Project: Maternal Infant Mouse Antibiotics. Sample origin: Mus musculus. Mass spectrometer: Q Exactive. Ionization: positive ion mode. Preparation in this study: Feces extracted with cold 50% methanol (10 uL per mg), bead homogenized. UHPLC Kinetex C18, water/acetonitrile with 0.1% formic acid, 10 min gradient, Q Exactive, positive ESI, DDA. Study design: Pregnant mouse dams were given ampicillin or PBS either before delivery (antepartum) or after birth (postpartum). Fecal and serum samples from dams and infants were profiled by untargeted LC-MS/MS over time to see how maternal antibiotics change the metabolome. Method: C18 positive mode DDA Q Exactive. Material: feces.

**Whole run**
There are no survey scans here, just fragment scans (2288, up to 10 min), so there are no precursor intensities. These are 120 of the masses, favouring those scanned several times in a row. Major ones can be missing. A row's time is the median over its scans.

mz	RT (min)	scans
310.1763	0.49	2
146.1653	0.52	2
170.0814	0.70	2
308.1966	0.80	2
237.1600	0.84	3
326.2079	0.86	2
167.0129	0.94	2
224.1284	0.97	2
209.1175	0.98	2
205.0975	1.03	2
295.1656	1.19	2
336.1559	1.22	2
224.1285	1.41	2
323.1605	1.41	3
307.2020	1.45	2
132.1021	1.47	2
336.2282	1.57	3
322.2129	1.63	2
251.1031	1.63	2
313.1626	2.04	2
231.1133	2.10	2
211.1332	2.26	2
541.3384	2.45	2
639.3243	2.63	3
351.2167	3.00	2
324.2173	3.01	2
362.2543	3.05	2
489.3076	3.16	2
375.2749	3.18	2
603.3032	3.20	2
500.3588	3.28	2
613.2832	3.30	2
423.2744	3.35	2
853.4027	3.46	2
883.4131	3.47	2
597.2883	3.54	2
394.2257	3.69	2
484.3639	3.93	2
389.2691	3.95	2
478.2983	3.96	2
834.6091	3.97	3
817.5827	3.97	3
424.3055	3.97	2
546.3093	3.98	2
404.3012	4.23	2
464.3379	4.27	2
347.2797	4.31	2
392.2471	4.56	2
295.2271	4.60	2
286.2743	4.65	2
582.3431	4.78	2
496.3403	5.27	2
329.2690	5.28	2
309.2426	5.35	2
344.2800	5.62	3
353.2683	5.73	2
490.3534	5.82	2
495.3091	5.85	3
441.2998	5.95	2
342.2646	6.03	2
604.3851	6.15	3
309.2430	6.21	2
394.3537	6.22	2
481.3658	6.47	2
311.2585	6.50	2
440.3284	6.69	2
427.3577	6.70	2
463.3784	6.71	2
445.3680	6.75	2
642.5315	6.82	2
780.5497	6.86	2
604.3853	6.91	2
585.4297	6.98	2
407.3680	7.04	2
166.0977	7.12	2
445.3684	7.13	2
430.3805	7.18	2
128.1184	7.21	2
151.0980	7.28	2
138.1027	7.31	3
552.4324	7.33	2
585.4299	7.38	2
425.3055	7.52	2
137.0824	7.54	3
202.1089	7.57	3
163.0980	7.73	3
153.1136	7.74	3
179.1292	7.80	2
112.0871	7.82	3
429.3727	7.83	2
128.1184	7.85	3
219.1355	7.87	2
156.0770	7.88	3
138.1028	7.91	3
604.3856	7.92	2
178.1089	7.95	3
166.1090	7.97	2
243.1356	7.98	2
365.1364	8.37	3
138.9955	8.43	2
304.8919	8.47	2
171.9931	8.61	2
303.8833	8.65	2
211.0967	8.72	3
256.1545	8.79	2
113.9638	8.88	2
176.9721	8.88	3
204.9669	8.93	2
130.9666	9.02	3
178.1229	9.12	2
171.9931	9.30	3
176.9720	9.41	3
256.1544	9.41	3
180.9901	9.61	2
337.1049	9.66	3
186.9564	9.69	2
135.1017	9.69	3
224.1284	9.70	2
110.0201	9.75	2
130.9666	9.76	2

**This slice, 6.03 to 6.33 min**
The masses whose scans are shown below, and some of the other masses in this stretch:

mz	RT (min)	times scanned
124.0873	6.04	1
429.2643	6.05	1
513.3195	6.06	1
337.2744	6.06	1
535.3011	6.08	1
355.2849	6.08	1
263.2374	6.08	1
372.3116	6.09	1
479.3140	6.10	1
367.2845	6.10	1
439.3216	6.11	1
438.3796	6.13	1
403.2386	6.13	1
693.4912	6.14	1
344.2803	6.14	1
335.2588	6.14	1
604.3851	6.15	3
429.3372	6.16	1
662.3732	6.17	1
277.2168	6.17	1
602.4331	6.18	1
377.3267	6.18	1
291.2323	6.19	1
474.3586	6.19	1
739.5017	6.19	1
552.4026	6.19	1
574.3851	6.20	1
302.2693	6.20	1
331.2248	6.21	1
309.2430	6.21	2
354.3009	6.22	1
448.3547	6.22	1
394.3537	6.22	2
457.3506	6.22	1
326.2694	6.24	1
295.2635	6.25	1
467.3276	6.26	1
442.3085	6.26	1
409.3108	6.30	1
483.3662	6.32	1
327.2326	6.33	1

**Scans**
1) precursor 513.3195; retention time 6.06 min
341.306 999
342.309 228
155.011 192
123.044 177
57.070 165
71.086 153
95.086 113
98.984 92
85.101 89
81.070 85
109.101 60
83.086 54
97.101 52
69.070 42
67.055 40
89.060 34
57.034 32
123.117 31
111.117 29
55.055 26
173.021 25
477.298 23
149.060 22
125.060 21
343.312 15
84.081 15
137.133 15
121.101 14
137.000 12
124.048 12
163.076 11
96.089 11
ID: Likely the lipid LPG 18:0 (C24H49O9P, [M+H]+).
Peak formulas, by exact mass:
  57.070 = C4H9+
  69.070 = C5H9+
  71.086 = C5H11+
  81.070 = C6H9+
  83.086 = C6H11+
  85.101 = C6H13+
  95.086 = C7H11+
  97.101 = C7H13+
  98.984 = H4O4P+
  109.101 = C8H13+
  123.044 = C7H7O2+
  155.011 = C3H8O5P+
  341.306 = C21H41O3+

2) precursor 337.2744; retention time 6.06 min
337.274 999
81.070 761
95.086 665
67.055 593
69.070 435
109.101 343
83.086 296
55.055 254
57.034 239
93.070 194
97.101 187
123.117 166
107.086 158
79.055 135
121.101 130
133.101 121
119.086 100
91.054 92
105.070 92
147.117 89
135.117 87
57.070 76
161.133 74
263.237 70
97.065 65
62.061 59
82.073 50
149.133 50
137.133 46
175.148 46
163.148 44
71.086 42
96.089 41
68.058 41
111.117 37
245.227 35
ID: The ion is C21H37O3+.
Peak formulas, by exact mass:
  55.055 = C4H7+
  57.034 = C3H5O+
  57.070 = C4H9+
  67.055 = C5H7+
  69.070 = C5H9+
  71.086 = C5H11+
  79.055 = C6H7+
  81.070 = C6H9+
  83.086 = C6H11+
  91.054 = C7H7+
  93.070 = C7H9+
  95.086 = C7H11+
  97.065 = C6H9O+
  97.101 = C7H13+
  105.070 = C8H9+
  107.086 = C8H11+
  109.101 = C8H13+
  111.117 = C8H15+
  119.086 = C9H11+
  123.117 = C9H15+
  137.133 = C10H17+
  147.117 = C11H15+
  149.133 = C11H17+
  161.133 = C12H17+
  163.148 = C12H19+
  175.148 = C13H19+
  245.227 = C18H29+ (C3H8O3 lost)
  263.237 = C18H31O+ (C3H6O2 lost)
  337.274 = C21H37O3+ (precursor)

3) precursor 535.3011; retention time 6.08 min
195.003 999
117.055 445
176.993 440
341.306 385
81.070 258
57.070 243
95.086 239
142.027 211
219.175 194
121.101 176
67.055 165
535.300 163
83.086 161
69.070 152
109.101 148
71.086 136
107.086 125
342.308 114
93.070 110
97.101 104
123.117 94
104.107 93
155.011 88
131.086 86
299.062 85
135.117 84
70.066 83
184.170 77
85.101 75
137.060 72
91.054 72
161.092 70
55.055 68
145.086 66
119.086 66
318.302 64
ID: Elutes with scan 1, and the two masses fit one molecule, C24H49O9P, as [M+H]+ there and [M+Na]+ here. Likely the lipid LPG 18:0 (C24H49O9P, [M+Na]+).
Peak formulas, by exact mass:
  55.055 = C4H7+
  57.070 = C4H9+
  67.055 = C5H7+
  69.070 = C5H9+
  71.086 = C5H11+
  81.070 = C6H9+
  83.086 = C6H11+
  85.101 = C6H13+
  91.054 = C7H7+
  93.070 = C7H9+
  95.086 = C7H11+
  97.101 = C7H13+
  107.086 = C8H11+
  109.101 = C8H13+
  117.055 = C5H9O3+
  119.086 = C9H11+
  123.117 = C9H15+
  131.086 = C10H11+
  137.060 = C8H9O2+
  142.027 = C6H6O4+•
  145.086 = C7H13O3+
  176.993 = C3H7NaO5P+
  195.003 = C3H9NaO6P+
  219.175 = C15H23O+
  341.306 = C21H41O3+
  535.300 = C24H49NaO9P+ (precursor)

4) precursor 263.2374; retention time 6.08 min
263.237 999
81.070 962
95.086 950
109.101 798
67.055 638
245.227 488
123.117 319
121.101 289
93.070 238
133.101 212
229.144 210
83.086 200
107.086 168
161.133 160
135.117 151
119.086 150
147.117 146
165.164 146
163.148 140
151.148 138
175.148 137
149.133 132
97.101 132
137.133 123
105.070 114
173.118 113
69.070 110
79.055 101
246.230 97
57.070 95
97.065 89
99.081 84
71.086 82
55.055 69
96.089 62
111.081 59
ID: The ion is C18H31O+.
Peak formulas, by exact mass:
  55.055 = C4H7+
  57.070 = C4H9+
  67.055 = C5H7+
  69.070 = C5H9+
  71.086 = C5H11+
  79.055 = C6H7+
  81.070 = C6H9+
  83.086 = C6H11+
  93.070 = C7H9+
  95.086 = C7H11+
  97.065 = C6H9O+
  97.101 = C7H13+
  99.081 = C6H11O+
  105.070 = C8H9+
  107.086 = C8H11+
  109.101 = C8H13+
  111.081 = C7H11O+
  119.086 = C9H11+
  123.117 = C9H15+
  137.133 = C10H17+
  147.117 = C11H15+
  149.133 = C11H17+
  151.148 = C11H19+
  161.133 = C12H17+
  163.148 = C12H19+
  165.164 = C12H21+ (C6H10O lost)
  175.148 = C13H19+ (C5H12O lost)
  245.227 = C18H29+ (H2O lost)
  263.237 = C18H31O+ (precursor)

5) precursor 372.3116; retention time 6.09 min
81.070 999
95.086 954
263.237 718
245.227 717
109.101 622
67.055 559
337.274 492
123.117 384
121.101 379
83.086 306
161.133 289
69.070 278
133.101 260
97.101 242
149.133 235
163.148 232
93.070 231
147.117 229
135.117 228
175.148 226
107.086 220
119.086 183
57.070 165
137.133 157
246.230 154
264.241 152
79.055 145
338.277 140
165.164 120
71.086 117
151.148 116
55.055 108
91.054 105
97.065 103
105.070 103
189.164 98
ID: [M+NH4]+ of MG 18:2, C21H38O4; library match, given at the level the spectrum supports.
Peak formulas, by exact mass:
  71.086 = C5H11+
  79.055 = C6H7+
  81.070 = C6H9+
  83.086 = C6H11+
  91.054 = C7H7+
  93.070 = C7H9+
  95.086 = C7H11+
  97.065 = C6H9O+
  97.101 = C7H13+
  105.070 = C8H9+
  107.086 = C8H11+
  109.101 = C8H13+
  119.086 = C9H11+
  123.117 = C9H15+
  137.133 = C10H17+
  147.117 = C11H15+
  149.133 = C11H17+
  151.148 = C11H19+
  161.133 = C12H17+
  163.148 = C12H19+
  165.164 = C12H21+
  175.148 = C13H19+
  189.164 = C14H21+
  245.227 = C18H29+
  263.237 = C18H31O+
  337.274 = C21H37O3+ (H2O + NH3 lost)

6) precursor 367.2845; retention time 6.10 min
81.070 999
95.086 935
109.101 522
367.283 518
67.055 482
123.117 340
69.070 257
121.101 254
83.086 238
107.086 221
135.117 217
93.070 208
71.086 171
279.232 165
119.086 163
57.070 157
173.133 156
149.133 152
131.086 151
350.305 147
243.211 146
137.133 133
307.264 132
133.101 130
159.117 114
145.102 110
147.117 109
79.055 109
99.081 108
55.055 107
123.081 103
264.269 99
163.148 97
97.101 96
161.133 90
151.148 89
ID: The ion is C22H39O4+. Likely class: Fatty Acyls.
Peak formulas, by exact mass:
  55.055 = C4H7+
  57.070 = C4H9+
  67.055 = C5H7+
  69.070 = C5H9+
  71.086 = C5H11+
  79.055 = C6H7+
  81.070 = C6H9+
  83.086 = C6H11+
  93.070 = C7H9+
  95.086 = C7H11+
  97.101 = C7H13+
  99.081 = C6H11O+
  107.086 = C8H11+
  109.101 = C8H13+
  119.086 = C9H11+
  123.081 = C8H11O+
  123.117 = C9H15+
  131.086 = C10H11+
  137.133 = C10H17+
  145.102 = C11H13+
  147.117 = C11H15+
  149.133 = C11H17+
  151.148 = C11H19+
  159.117 = C12H15+
  161.133 = C12H17+
  163.148 = C12H19+
  173.133 = C13H17+
  279.232 = C18H31O2+ (C4H8O2 lost)
  307.264 = C20H35O2+ (C2H4O2 lost)
  367.283 = C22H39O4+ (precursor)

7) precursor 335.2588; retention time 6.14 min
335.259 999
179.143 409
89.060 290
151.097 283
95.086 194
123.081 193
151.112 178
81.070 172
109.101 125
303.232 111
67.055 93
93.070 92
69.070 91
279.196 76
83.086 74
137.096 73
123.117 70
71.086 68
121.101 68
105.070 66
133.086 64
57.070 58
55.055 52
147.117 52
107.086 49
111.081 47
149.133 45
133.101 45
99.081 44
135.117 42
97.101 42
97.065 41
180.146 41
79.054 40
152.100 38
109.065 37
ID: The ion is C21H35O3+.
Peak formulas, by exact mass:
  55.055 = C4H7+
  57.070 = C4H9+
  67.055 = C5H7+
  69.070 = C5H9+
  71.086 = C5H11+
  79.054 = C6H7+
  81.070 = C6H9+
  83.086 = C6H11+
  93.070 = C7H9+
  95.086 = C7H11+
  97.065 = C6H9O+
  97.101 = C7H13+
  99.081 = C6H11O+
  105.070 = C8H9+
  107.086 = C8H11+
  109.065 = C7H9O+
  109.101 = C8H13+
  111.081 = C7H11O+
  123.081 = C8H11O+
  123.117 = C9H15+
  137.096 = C9H13O+
  147.117 = C11H15+
  149.133 = C11H17+
  151.112 = C10H15O+
  179.143 = C12H19O+
  279.196 = C17H27O3+ (C4H8 lost)
  303.232 = C20H31O2+ (CH4O lost)
  335.259 = C21H35O3+ (precursor)
Chance of each structure:
  methyl 9-(3,4-dimethyl-5-pentylfuran-2-yl)non-8-enoate, CCCCCc1oc(C=CCCCCCCC(=O)OC)c(C)c1C as [M+H]+ (23%)
  CCCCCc1oc(C(O)CCCCCCCC(=O)OC)c(C)c1C as [M+H-H2O]+ (4%)
  not listed (73%)

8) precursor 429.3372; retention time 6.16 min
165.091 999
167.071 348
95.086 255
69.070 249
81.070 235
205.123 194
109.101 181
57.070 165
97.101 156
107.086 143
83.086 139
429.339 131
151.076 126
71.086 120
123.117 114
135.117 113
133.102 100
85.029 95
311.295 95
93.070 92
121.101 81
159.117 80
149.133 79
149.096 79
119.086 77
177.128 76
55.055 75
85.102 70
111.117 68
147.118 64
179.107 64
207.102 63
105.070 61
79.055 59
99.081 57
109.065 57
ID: The ion is C28H45O3+. Likely class: Prenol lipids.
Peak formulas, by exact mass:
  55.055 = C4H7+
  57.070 = C4H9+
  69.070 = C5H9+
  71.086 = C5H11+
  79.055 = C6H7+
  81.070 = C6H9+
  83.086 = C6H11+
  85.029 = C4H5O2+
  85.102 = C6H13+
  93.070 = C7H9+
  95.086 = C7H11+
  97.101 = C7H13+
  99.081 = C6H11O+
  105.070 = C8H9+
  107.086 = C8H11+
  109.065 = C7H9O+
  109.101 = C8H13+
  111.117 = C8H15+
  119.086 = C9H11+
  123.117 = C9H15+
  147.118 = C11H15+
  149.096 = C10H13O+
  149.133 = C11H17+
  151.076 = C9H11O2+
  159.117 = C12H15+
  165.091 = C10H13O2+
  167.071 = C9H11O3+
  177.128 = C12H17O+
  179.107 = C11H15O2+
  205.123 = C13H17O2+
  207.102 = C12H15O3+
  311.295 = C20H39O2+
  429.339 = C28H45O3+ (precursor)

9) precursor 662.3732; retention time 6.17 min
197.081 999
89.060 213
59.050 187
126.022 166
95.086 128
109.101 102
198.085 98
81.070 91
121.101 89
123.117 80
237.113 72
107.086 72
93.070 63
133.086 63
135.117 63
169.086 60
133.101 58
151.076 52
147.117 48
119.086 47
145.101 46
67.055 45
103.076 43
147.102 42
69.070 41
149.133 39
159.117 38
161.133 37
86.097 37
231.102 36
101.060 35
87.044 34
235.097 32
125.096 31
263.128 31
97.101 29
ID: Ion formula probably C36H56NO8S+.
Peak formulas, by exact mass:
  59.050 = C3H7O+
  67.055 = C5H7+
  69.070 = C5H9+
  81.070 = C6H9+
  93.070 = C7H9+
  95.086 = C7H11+
  103.076 = C5H11O2+
  107.086 = C8H11+
  109.101 = C8H13+
  119.086 = C9H11+
  123.117 = C9H15+
  126.022 = C2H8NO3S+
  145.101 = C11H13+
  147.102 = C7H15O3+
  147.117 = C11H15+
  151.076 = C9H11O2+
  169.086 = C9H13O3+
  197.081 = C10H13O4+
  237.113 = C13H17O4+

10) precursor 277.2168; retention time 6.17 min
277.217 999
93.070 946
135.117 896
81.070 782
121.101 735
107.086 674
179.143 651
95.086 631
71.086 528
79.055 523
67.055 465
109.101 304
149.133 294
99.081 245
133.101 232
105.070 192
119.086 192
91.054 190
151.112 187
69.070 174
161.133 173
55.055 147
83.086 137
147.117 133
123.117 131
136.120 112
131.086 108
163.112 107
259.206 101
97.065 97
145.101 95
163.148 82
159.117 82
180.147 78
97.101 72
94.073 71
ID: The ion is C18H29O2+.
Peak formulas, by exact mass:
  55.055 = C4H7+
  67.055 = C5H7+
  69.070 = C5H9+
  71.086 = C5H11+
  79.055 = C6H7+
  81.070 = C6H9+
  83.086 = C6H11+
  91.054 = C7H7+
  93.070 = C7H9+
  95.086 = C7H11+
  97.065 = C6H9O+
  97.101 = C7H13+
  99.081 = C6H11O+
  105.070 = C8H9+
  107.086 = C8H11+
  109.101 = C8H13+
  119.086 = C9H11+
  123.117 = C9H15+
  131.086 = C10H11+
  145.101 = C11H13+
  147.117 = C11H15+
  149.133 = C11H17+
  151.112 = C10H15O+
  159.117 = C12H15+
  161.133 = C12H17+
  163.112 = C11H15O+
  163.148 = C12H19+
  179.143 = C12H19O+ (C6H10O lost)
  259.206 = C18H27O+ (H2O lost)
  277.217 = C18H29O2+ (precursor)

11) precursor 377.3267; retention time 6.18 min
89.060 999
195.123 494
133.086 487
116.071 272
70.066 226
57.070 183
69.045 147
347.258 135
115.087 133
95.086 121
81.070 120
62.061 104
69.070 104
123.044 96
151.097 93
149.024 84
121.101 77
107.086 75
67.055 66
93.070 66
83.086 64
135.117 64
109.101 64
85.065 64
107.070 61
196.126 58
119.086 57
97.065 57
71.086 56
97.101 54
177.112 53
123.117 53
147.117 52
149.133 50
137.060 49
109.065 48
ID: Fragments with one fitting formula: 151.097 C6H15O4+, 149.133 C11H17+, 147.117 C11H15+, 123.117 C9H15+, 123.044 C7H7O2+, 119.086 C9H11+, 116.071 C5H10NO2+, 115.087 C5H11N2O+, 109.101 C8H13+, 107.086 C8H11+, 107.070 C4H11O3+, 97.101 C7H13+, 97.065 C6H9O+, 95.086 C7H11+, 93.070 C7H9+, 89.060 C4H9O2+, 85.065 C5H9O+, 83.086 C6H11+, 81.070 C6H9+, 71.086 C5H11+, 70.066 C4H8N+, 69.070 C5H9+, 69.045 C3H5N2+, 67.055 C5H7+. Possible markers: 89.060 (polyethylene glycol unit), 70.066 (proline immonium). No formula scored well. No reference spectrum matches.

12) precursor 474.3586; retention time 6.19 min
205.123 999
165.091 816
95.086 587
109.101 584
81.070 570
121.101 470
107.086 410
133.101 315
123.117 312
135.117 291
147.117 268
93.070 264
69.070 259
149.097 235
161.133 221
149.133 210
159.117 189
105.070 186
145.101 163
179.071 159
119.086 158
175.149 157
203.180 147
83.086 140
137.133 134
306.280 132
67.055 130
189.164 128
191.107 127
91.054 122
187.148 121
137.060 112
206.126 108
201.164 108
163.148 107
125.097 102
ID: The ion is C29H48NO4+. Likely class: Prenol lipids.
Peak formulas, by exact mass:
  67.055 = C5H7+
  69.070 = C5H9+
  81.070 = C6H9+
  83.086 = C6H11+
  91.054 = C7H7+
  93.070 = C7H9+
  95.086 = C7H11+
  105.070 = C8H9+
  107.086 = C8H11+
  109.101 = C8H13+
  119.086 = C9H11+
  123.117 = C9H15+
  125.097 = C8H13O+
  137.060 = C8H9O2+
  137.133 = C10H17+
  145.101 = C11H13+
  147.117 = C11H15+
  149.097 = C10H13O+
  149.133 = C11H17+
  159.117 = C12H15+
  161.133 = C12H17+
  163.148 = C12H19+
  165.091 = C10H13O2+
  175.149 = C13H19+
  179.071 = C10H11O3+
  187.148 = C14H19+
  189.164 = C14H21+
  191.107 = C12H15O2+
  201.164 = C15H21+
  203.180 = C15H23+
  205.123 = C13H17O2+
  306.280 = C20H36NO+

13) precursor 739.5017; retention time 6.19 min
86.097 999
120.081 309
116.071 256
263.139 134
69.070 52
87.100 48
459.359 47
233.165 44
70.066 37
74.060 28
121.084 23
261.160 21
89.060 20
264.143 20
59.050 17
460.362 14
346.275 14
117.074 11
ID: Ion C42H67N4O7+, likely [M+H]+ of C42H66N4O7; structure open. Likely class: Carboxylic acids and derivatives.
Peak formulas, by exact mass:
  69.070 = C5H9+
  86.097 = C5H12N+
  116.071 = C5H10NO2+
  120.081 = C8H10N+
  233.165 = C14H21N2O+
  263.139 = C14H19N2O3+
  459.359 = C28H47N2O3+
Chance of each structure for C42H66N4O7 [M+H]+:
  CCCCCC=CCC=CCCCCCCCC(=O)NC(C(=O)NC(C(=O)NC(Cc1ccccc1)C(=O)N1CCCC1C(=O)O)C(C)CC)C(C)O (in silico) (18%)
  not listed (82%)

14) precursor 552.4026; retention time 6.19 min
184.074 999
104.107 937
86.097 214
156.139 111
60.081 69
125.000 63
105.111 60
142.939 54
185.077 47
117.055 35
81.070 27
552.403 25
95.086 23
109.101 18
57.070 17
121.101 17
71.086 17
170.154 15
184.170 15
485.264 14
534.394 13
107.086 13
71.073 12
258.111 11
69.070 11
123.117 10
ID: [M+H]+ of LPC 20:0, C28H58NO7P (rule-based lipid annotation).
Peak formulas, by exact mass:
  60.081 = C3H10N+
  86.097 = C5H12N+
  104.107 = C5H14NO+
  125.000 = C2H6O4P+
  156.139 = C9H18NO+
  184.074 = C5H15NO4P+
  552.403 = C28H59NO7P+ (precursor)

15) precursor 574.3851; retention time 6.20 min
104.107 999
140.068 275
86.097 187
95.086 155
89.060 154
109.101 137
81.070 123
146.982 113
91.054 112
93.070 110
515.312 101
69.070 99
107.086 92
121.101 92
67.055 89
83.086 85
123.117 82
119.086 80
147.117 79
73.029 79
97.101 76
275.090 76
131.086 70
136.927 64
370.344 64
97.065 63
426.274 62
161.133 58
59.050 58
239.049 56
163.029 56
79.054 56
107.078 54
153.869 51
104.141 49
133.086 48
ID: Appears at about the same time as scan 14, and together they fit one molecule, C28H58NO7P, as [M+H]+ there and [M+Na]+ here. Likely the lipid LPC 20:0 (C28H58NO7P, [M+Na]+).
Peak formulas, by exact mass:
  59.050 = C3H7O+
  67.055 = C5H7+
  69.070 = C5H9+
  73.029 = C3H5O2+
  79.054 = C6H7+
  81.070 = C6H9+
  83.086 = C6H11+
  86.097 = C5H12N+
  91.054 = C7H7+
  93.070 = C7H9+
  95.086 = C7H11+
  97.065 = C6H9O+
  97.101 = C7H13+
  104.107 = C5H14NO+
  107.086 = C8H11+
  109.101 = C8H13+
  119.086 = C9H11+
  123.117 = C9H15+
  131.086 = C10H11+
  140.068 = C5H11NNaO2+
  146.982 = C2H5NaO4P+
  147.117 = C11H15+
  161.133 = C12H17+
  426.274 = C21H42NNaO4P+
  515.312 = C25H49NaO7P+ (C3H9N lost)

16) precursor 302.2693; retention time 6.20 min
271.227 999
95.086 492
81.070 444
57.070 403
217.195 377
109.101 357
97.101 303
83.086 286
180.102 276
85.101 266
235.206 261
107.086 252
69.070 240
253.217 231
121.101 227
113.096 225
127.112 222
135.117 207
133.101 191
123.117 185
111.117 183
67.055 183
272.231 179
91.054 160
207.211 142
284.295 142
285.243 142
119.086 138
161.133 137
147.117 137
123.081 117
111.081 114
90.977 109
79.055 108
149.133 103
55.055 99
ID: Ion C17H36NO3+, likely [M+NH4]+ of C17H32O3; structure open.
Peak formulas, by exact mass:
  55.055 = C4H7+
  57.070 = C4H9+
  67.055 = C5H7+
  69.070 = C5H9+
  79.055 = C6H7+
  81.070 = C6H9+
  83.086 = C6H11+
  85.101 = C6H13+
  91.054 = C7H7+
  95.086 = C7H11+
  97.101 = C7H13+
  107.086 = C8H11+
  109.101 = C8H13+
  111.081 = C7H11O+
  111.117 = C8H15+
  113.096 = C7H13O+
  119.086 = C9H11+
  123.081 = C8H11O+
  123.117 = C9H15+
  127.112 = C8H15O+
  147.117 = C11H15+
  149.133 = C11H17+
  161.133 = C12H17+
  207.211 = C15H27+
  217.195 = C16H25+
  235.206 = C16H27O+
  253.217 = C16H29O2+
  271.227 = C16H31O3+ (CH5N lost)
  285.243 = C17H33O3+ (NH3 lost)

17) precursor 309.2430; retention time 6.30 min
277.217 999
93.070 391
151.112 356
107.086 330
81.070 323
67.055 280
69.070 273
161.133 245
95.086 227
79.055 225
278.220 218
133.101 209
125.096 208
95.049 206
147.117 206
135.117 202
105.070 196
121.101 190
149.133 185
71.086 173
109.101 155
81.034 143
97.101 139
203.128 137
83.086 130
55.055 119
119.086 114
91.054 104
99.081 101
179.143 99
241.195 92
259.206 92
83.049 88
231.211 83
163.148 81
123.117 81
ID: The ion is C19H33O3+. Likely class: Fatty Acyls.
Peak formulas, by exact mass:
  55.055 = C4H7+
  67.055 = C5H7+
  69.070 = C5H9+
  71.086 = C5H11+
  79.055 = C6H7+
  81.034 = C5H5O+
  81.070 = C6H9+
  83.049 = C5H7O+
  83.086 = C6H11+
  91.054 = C7H7+
  93.070 = C7H9+
  95.049 = C6H7O+
  95.086 = C7H11+
  97.101 = C7H13+
  99.081 = C6H11O+
  105.070 = C8H9+
  107.086 = C8H11+
  109.101 = C8H13+
  119.086 = C9H11+
  123.117 = C9H15+
  125.096 = C8H13O+
  147.117 = C11H15+
  149.133 = C11H17+
  151.112 = C10H15O+
  161.133 = C12H17+
  163.148 = C12H19+
  179.143 = C12H19O+
  231.211 = C17H27+ (C2H6O3 lost)
  241.195 = C18H25+
  259.206 = C18H27O+
  277.217 = C18H29O2+ (CH4O lost)

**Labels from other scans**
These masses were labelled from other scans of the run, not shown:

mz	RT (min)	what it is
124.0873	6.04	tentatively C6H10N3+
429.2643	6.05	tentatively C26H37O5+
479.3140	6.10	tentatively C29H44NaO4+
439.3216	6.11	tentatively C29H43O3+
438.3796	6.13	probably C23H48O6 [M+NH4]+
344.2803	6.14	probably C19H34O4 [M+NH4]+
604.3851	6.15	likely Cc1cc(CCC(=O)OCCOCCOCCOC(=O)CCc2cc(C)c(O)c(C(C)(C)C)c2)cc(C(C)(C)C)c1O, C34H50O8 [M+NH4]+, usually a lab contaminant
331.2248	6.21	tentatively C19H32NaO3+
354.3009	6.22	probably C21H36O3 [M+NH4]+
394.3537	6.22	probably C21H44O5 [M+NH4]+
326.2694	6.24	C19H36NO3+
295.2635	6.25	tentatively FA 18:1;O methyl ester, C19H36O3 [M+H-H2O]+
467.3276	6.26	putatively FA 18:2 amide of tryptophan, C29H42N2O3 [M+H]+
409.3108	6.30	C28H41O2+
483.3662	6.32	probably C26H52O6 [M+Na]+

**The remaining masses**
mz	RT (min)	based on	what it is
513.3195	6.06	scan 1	likely LPG 18:0, C24H49O9P [M+H]+
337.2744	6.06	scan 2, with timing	probably [M+H-H2O]+ of the molecule that gives 372.3116 (putatively MG 18:2)
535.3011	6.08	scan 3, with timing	probably [M+Na]+ of the molecule that gives 513.3195 (likely LPG 18:0)
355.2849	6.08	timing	probably [M+H]+ of the molecule that gives 372.3116 (putatively MG 18:2)
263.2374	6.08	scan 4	C18H31O+
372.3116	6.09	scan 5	putatively MG 18:2, C21H38O4 [M+NH4]+
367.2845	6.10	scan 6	C22H39O4+
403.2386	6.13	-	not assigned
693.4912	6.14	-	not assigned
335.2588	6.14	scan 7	C21H35O3+
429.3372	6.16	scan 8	C28H45O3+
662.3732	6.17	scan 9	tentatively C36H56NO8S+
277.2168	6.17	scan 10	C18H29O2+
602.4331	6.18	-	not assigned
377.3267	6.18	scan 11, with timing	probably [M+H]+ of the molecule that gives 394.3537 (C21H44O5)
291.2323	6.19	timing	probably [M+H-2H2O]+ of the molecule that gives 344.2803 (C19H34O4)
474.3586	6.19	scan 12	C29H48NO4+
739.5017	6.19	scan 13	probably C42H66N4O7 [M+H]+
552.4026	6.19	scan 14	LPC 20:0, C28H58NO7P [M+H]+
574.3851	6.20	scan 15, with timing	probably [M+Na]+ of the molecule that gives 552.4026 (LPC 20:0)
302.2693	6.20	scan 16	probably C17H32O3 [M+NH4]+
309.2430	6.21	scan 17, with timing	probably [M+H-H2O]+ of the molecule that gives 344.2803 (C19H34O4)
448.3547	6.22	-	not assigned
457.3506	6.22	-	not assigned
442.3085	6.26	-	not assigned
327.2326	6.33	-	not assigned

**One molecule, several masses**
- At 6.06 min, 2 masses probably come from one molecule, likely LPG 18:0 (C24H49O9P): 513.3195 [M+H]+ and 535.3011 [M+Na]+.
- At 6.09 min, 3 masses probably come from one molecule, putatively MG 18:2 (C21H38O4): 372.3116 [M+NH4]+, 355.2849 [M+H]+ and 337.2744 [M+H-H2O]+.
- At 6.14 min, 3 masses probably come from one molecule, C19H34O4: 344.2803 [M+NH4]+, 309.2430 [M+H-H2O]+ and 291.2323 [M+H-2H2O]+.
- At 6.19 min, 2 masses probably come from one molecule, LPC 20:0 (C28H58NO7P): 552.4026 [M+H]+ and 574.3851 [M+Na]+.
- At 6.22 min, 2 masses probably come from one molecule, C21H44O5: 394.3537 [M+NH4]+ and 377.3267 [M+H]+.